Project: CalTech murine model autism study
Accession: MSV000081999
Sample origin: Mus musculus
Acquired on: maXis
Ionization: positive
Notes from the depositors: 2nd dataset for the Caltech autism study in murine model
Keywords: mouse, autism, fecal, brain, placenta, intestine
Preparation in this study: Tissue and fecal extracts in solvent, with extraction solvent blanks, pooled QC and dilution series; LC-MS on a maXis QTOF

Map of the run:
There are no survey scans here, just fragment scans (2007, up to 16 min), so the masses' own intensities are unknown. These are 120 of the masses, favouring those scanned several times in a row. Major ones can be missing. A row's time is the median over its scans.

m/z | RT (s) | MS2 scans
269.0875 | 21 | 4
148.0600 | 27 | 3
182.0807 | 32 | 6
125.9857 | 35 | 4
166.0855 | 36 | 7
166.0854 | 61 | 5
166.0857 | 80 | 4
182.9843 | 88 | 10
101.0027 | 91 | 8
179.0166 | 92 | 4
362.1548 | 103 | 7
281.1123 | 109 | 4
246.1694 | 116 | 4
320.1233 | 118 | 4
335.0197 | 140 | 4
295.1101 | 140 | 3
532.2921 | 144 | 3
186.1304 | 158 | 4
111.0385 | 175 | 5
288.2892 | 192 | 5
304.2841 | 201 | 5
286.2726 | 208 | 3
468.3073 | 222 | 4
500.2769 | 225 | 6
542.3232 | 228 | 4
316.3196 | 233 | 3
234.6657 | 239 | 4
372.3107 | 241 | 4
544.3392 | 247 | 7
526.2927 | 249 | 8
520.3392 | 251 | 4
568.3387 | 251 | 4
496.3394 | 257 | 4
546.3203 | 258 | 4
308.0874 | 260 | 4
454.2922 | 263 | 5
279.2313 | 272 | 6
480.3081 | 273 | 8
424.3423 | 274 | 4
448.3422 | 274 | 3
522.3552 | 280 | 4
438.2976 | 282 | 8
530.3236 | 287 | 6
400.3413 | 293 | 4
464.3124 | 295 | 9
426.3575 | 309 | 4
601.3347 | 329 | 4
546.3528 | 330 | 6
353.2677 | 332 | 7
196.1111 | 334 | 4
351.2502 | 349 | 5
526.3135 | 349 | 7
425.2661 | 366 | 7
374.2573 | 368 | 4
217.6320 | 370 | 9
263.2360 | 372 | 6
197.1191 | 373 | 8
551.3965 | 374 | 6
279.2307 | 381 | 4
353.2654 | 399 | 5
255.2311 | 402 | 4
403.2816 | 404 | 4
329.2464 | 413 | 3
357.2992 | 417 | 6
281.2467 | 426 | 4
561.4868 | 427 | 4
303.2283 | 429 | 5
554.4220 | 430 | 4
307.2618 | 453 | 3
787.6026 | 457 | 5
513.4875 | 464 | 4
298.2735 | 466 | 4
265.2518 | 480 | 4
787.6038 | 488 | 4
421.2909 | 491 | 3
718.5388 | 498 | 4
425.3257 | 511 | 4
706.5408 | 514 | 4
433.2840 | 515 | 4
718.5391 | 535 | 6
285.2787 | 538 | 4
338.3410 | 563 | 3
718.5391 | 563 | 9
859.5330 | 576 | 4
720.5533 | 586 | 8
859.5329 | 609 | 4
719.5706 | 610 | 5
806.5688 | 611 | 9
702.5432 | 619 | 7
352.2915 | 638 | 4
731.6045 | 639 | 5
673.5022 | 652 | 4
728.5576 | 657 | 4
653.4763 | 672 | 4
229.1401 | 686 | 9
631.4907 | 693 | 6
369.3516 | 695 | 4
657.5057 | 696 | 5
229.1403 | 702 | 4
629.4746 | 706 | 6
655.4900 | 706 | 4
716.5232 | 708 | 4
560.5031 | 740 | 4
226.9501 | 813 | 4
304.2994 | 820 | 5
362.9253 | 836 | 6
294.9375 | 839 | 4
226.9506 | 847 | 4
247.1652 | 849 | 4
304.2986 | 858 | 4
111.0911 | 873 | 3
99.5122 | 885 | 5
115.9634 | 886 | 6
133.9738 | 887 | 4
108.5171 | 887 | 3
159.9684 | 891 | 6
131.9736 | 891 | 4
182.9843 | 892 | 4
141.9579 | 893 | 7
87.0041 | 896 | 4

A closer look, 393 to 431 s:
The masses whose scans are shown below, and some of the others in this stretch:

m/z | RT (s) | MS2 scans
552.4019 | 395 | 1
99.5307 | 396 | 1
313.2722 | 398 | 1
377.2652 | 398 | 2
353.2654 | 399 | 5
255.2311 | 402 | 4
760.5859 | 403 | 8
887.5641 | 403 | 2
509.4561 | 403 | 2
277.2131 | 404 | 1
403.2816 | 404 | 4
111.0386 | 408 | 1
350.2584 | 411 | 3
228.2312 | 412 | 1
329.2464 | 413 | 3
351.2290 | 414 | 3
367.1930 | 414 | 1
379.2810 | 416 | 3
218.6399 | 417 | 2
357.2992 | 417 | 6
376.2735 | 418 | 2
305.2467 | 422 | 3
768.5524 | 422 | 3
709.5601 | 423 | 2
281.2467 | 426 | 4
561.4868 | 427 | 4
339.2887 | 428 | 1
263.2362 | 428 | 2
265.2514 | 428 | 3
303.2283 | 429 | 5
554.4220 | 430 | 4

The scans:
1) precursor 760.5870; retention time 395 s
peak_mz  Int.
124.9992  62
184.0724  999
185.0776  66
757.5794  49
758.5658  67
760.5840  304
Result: Level 3: PC 34:1 | C42H82NO8P | [M+H]+. Only the total of carbons and double bonds is known.

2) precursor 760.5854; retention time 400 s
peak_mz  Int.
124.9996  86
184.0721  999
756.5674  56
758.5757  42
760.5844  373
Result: Fragments are those of a phosphatidylcholine. Mass fits PC 34:1, C42H82NO8P, as [M+H]+.

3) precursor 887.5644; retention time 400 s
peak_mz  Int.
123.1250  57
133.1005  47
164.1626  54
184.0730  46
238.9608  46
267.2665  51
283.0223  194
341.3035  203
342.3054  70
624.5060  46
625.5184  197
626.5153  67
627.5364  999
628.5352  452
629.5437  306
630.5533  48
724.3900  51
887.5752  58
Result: Peaks explained: 627.5364 C41H71O4+, 341.3035 C21H41O3+, 267.2665 C18H35O+, 133.1005 C10H13+. Tentatively the lipid PI 38:4 (C47H83O13P, [M+H]+). (p = 0.58)

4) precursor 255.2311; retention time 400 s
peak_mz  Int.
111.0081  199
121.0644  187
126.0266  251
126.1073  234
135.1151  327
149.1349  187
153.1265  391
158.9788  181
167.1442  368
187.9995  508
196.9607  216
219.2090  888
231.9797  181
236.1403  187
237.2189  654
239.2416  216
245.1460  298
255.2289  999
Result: Neutral losses: 2 H2O to 219.2090.

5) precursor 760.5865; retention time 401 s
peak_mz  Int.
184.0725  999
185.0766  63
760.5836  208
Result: Fragments are those of a phosphatidylcholine. Mass fits PC 34:1, C42H82NO8P, as [M+H]+.

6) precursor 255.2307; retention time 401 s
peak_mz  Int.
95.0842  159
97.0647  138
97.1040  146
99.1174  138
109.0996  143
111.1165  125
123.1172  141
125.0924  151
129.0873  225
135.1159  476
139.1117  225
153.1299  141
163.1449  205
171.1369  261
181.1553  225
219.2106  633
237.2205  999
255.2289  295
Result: Ion formula C16H31O2+; adduct and structure open. (p = 1.00)

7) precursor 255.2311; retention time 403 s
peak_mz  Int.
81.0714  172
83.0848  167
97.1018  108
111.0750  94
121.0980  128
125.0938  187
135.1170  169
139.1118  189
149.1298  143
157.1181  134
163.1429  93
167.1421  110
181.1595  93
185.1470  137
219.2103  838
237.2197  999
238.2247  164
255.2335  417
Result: Ion formula C16H31O2+; adduct and structure open. (p = 1.00)

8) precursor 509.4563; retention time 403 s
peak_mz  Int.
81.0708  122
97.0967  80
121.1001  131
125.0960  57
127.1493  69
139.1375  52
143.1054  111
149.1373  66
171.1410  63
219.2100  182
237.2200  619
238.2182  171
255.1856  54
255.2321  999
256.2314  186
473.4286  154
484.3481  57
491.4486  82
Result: Best ion formula, uncertain: C32H61O4+. (p = 0.88) Likely class: Fatty Acyls. A better scan would help confirm this.

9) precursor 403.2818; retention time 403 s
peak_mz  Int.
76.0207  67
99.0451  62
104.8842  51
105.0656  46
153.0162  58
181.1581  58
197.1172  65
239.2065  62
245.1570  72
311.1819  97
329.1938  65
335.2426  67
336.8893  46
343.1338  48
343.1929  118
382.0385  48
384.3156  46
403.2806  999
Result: Best ion formula, uncertain: C25H39O4+. A better scan would help confirm this.

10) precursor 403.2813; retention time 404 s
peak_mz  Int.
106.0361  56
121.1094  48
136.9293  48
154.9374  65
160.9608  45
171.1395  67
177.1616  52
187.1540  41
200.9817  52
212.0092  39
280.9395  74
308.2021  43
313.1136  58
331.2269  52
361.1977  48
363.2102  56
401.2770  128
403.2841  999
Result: Best ion formula, uncertain: C25H39O4+. A better scan would help confirm this.

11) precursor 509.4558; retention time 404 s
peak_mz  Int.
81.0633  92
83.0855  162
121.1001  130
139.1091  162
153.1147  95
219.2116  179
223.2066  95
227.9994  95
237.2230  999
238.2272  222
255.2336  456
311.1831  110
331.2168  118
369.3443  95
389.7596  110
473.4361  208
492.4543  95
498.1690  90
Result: Neutral losses: 2 H2O to 473.4361. Peaks explained: 473.4361 C32H57O2+, 219.2116 C16H27+, 83.0855 C6H11+. Ion formula C32H61O4+; adduct and structure open.

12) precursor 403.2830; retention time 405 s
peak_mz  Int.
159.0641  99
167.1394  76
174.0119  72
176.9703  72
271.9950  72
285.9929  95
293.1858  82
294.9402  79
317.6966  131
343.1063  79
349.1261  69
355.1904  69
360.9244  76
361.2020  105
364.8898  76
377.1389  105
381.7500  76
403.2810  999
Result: Best ion formula, uncertain: C25H39O4+. A better scan would help confirm this.

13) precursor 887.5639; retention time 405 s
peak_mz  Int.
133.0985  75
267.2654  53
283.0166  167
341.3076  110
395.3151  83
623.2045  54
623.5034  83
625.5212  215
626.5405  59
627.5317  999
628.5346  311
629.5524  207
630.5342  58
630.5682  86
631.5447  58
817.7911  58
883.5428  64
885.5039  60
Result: Peaks explained: 629.5524 C41H73O4+, 627.5317 C41H71O4+, 625.5212 C41H69O4+, 395.3151 C24H43O4+, 283.0166 C15H8O4P+. Probably PI 38:4, C47H83O13P, as [M+H]+. (p = 0.75)

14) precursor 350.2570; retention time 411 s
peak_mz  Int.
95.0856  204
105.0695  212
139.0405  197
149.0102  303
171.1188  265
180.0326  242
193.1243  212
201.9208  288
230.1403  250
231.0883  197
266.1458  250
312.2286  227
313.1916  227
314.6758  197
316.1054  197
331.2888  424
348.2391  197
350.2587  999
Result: Small ions: 105.0695 C8H9+, 95.0856 C7H11+.

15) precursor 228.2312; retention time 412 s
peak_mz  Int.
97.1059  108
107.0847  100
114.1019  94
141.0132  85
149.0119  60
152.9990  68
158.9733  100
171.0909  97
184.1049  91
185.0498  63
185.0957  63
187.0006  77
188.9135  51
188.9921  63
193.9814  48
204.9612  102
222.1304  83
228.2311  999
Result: Best ion formula, uncertain: C14H30NO+. A better scan would help confirm this.

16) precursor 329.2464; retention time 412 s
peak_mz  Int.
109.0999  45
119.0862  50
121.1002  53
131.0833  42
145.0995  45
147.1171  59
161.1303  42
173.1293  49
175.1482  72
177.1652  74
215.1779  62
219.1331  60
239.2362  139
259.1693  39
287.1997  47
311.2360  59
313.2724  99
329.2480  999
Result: Neutral losses: H2O to 311.2360, C3H6 to 287.1997. Ion formula C22H33O2+; adduct and structure open. (p = 1.00)

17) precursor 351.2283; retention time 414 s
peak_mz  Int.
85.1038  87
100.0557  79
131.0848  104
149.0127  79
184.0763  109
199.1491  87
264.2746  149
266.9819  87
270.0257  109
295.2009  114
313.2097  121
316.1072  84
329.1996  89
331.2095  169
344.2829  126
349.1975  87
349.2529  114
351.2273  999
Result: Not annotated.

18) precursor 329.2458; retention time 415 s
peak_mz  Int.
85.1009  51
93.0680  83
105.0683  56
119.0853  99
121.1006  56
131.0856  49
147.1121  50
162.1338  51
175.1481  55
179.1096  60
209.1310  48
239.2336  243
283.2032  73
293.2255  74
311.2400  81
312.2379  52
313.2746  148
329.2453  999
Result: Neutral losses: 2 H2O to 293.2255, C2H6O to 283.2032. Best ion formula, uncertain: C22H33O2+.

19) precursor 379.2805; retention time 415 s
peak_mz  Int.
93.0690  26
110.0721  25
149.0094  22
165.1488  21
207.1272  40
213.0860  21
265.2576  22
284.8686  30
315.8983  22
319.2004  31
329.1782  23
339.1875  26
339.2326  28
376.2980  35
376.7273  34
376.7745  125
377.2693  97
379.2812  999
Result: Ion formula C21H40NaO4+; adduct and structure open. Another ion of the same compound would help confirm this.

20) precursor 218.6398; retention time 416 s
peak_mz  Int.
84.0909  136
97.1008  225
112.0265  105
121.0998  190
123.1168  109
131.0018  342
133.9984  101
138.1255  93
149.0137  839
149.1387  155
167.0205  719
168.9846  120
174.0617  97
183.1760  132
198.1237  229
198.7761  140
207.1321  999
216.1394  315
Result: No confident match or formula.

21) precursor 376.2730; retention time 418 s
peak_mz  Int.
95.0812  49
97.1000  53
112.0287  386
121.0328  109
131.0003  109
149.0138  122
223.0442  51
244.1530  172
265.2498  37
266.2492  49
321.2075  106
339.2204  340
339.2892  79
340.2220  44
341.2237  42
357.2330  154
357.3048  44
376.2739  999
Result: Small ions: 97.1000 C7H13+.

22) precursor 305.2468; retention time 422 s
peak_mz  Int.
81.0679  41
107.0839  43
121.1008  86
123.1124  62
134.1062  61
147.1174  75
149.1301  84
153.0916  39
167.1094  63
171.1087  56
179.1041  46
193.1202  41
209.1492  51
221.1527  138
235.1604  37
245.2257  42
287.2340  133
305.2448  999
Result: Neutral losses: C2H4O2 to 245.2257. Fragments: 287.2340 C20H31O+, 221.1527 C14H21O2+, 147.1174 C11H15+, 121.1008 C9H13+. Ion formula C20H33O2+; adduct and structure open.

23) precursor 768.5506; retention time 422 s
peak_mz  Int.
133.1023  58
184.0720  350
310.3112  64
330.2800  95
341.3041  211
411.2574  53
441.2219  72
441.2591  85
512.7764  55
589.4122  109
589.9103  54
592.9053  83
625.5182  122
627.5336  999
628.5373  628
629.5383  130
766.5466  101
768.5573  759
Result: Ion formula C43H79NO8P+; adduct and structure open. (p = 0.95) Likely class: Glycerophospholipids.

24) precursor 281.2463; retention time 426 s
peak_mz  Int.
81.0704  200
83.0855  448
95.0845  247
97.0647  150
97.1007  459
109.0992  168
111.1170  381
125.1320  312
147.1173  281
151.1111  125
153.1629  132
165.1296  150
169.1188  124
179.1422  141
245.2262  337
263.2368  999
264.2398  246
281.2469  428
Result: Ion formula C18H33O2+; adduct and structure open. (p = 1.00) Likely class: Fatty Acyls.

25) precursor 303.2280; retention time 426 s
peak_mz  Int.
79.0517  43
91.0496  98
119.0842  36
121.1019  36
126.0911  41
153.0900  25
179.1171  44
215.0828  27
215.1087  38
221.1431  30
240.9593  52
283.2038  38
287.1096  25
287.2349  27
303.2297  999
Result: Best ion formula, uncertain: C18H32NaO2+. A better scan would help confirm this.

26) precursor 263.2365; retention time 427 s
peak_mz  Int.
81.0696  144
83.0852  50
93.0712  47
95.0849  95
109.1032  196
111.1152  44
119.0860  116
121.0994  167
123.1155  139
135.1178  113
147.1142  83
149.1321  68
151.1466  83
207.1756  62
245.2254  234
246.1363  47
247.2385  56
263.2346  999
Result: Ion formula C18H31O+; adduct and structure open. May be an in-source fragment. (p = 1.00)

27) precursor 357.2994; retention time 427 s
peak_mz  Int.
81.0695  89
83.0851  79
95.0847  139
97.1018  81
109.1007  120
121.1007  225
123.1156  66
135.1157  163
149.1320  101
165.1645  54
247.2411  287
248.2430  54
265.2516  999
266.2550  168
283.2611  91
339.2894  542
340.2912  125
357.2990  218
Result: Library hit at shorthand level: MG 18:1 | C21H40O4 | [M+H]+. The chain is known only by its carbons and double bonds.

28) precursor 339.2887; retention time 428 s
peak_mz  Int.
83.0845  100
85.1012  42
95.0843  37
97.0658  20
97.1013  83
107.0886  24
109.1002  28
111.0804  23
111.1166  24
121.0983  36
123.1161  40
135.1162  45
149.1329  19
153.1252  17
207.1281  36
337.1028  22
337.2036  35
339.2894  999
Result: Peaks explained: 135.1162 C10H15+, 97.1013 C7H13+, 85.1012 C6H13+, 83.0845 C6H11+. Ion formula C21H39O3+; adduct and structure open. (p = 0.99)

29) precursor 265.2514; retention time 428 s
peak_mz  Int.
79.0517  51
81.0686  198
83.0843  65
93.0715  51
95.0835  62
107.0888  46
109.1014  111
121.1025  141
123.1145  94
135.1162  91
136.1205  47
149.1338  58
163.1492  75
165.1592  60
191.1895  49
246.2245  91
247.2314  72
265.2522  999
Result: Peaks explained: 135.1162 C10H15+, 109.1014 C8H13+, 83.0843 C6H11+, 81.0686 C6H9+. Ion formula C18H33O+; adduct and structure open.

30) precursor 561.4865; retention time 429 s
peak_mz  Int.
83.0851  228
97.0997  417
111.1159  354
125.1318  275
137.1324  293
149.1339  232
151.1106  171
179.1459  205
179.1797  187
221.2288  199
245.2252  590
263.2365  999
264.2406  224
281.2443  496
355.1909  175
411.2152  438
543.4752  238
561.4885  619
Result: Fragments: 263.2365 C18H31O+, 245.2252 C18H29+, 97.0997 C7H13+. Ion formula C36H65O4+; adduct and structure open. (p = 1.00)

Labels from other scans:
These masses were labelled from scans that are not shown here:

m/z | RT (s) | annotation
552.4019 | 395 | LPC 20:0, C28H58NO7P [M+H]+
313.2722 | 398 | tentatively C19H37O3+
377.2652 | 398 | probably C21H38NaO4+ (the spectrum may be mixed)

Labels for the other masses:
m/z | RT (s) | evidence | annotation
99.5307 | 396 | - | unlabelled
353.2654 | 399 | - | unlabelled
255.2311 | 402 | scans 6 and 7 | C16H31O2+
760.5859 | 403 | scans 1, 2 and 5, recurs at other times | PC 34:1, C42H82NO8P [M+H]+ (perhaps background, or a peak's tail)
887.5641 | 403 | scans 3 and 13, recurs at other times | likely PI 38:4, C47H83O13P [M+H]+ (perhaps background, or a peak's tail)
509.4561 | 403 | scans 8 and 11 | tentatively C32H61O4+
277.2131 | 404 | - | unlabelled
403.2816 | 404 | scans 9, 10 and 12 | tentatively C25H39O4+
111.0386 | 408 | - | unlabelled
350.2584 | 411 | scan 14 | unlabelled
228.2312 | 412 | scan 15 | tentatively C14H30NO+
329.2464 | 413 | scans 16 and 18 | C22H33O2+
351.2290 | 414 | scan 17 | unlabelled
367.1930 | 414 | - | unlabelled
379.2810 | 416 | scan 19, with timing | probably [M+Na]+ of the molecule that gives 357.2992 (putatively MG 18:1)
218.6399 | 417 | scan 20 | unlabelled
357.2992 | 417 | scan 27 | putatively MG 18:1, C21H40O4 [M+H]+
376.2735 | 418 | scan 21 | unlabelled
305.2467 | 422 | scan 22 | probably C20H33O2+
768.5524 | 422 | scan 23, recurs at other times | C43H79NO8P+ (perhaps background, or a peak's tail)
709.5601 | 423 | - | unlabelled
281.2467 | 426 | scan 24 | C18H33O2+
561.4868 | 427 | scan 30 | C36H65O4+
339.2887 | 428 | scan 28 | C21H39O3+
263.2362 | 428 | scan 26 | C18H31O+
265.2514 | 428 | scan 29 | probably C18H33O+
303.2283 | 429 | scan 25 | tentatively C18H32NaO2+
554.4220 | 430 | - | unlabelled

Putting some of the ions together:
- At 417 s, 2 masses probably come from one molecule, putatively MG 18:1 (C21H40O4): 357.2992 [M+H]+ and 379.2810 [M+Na]+.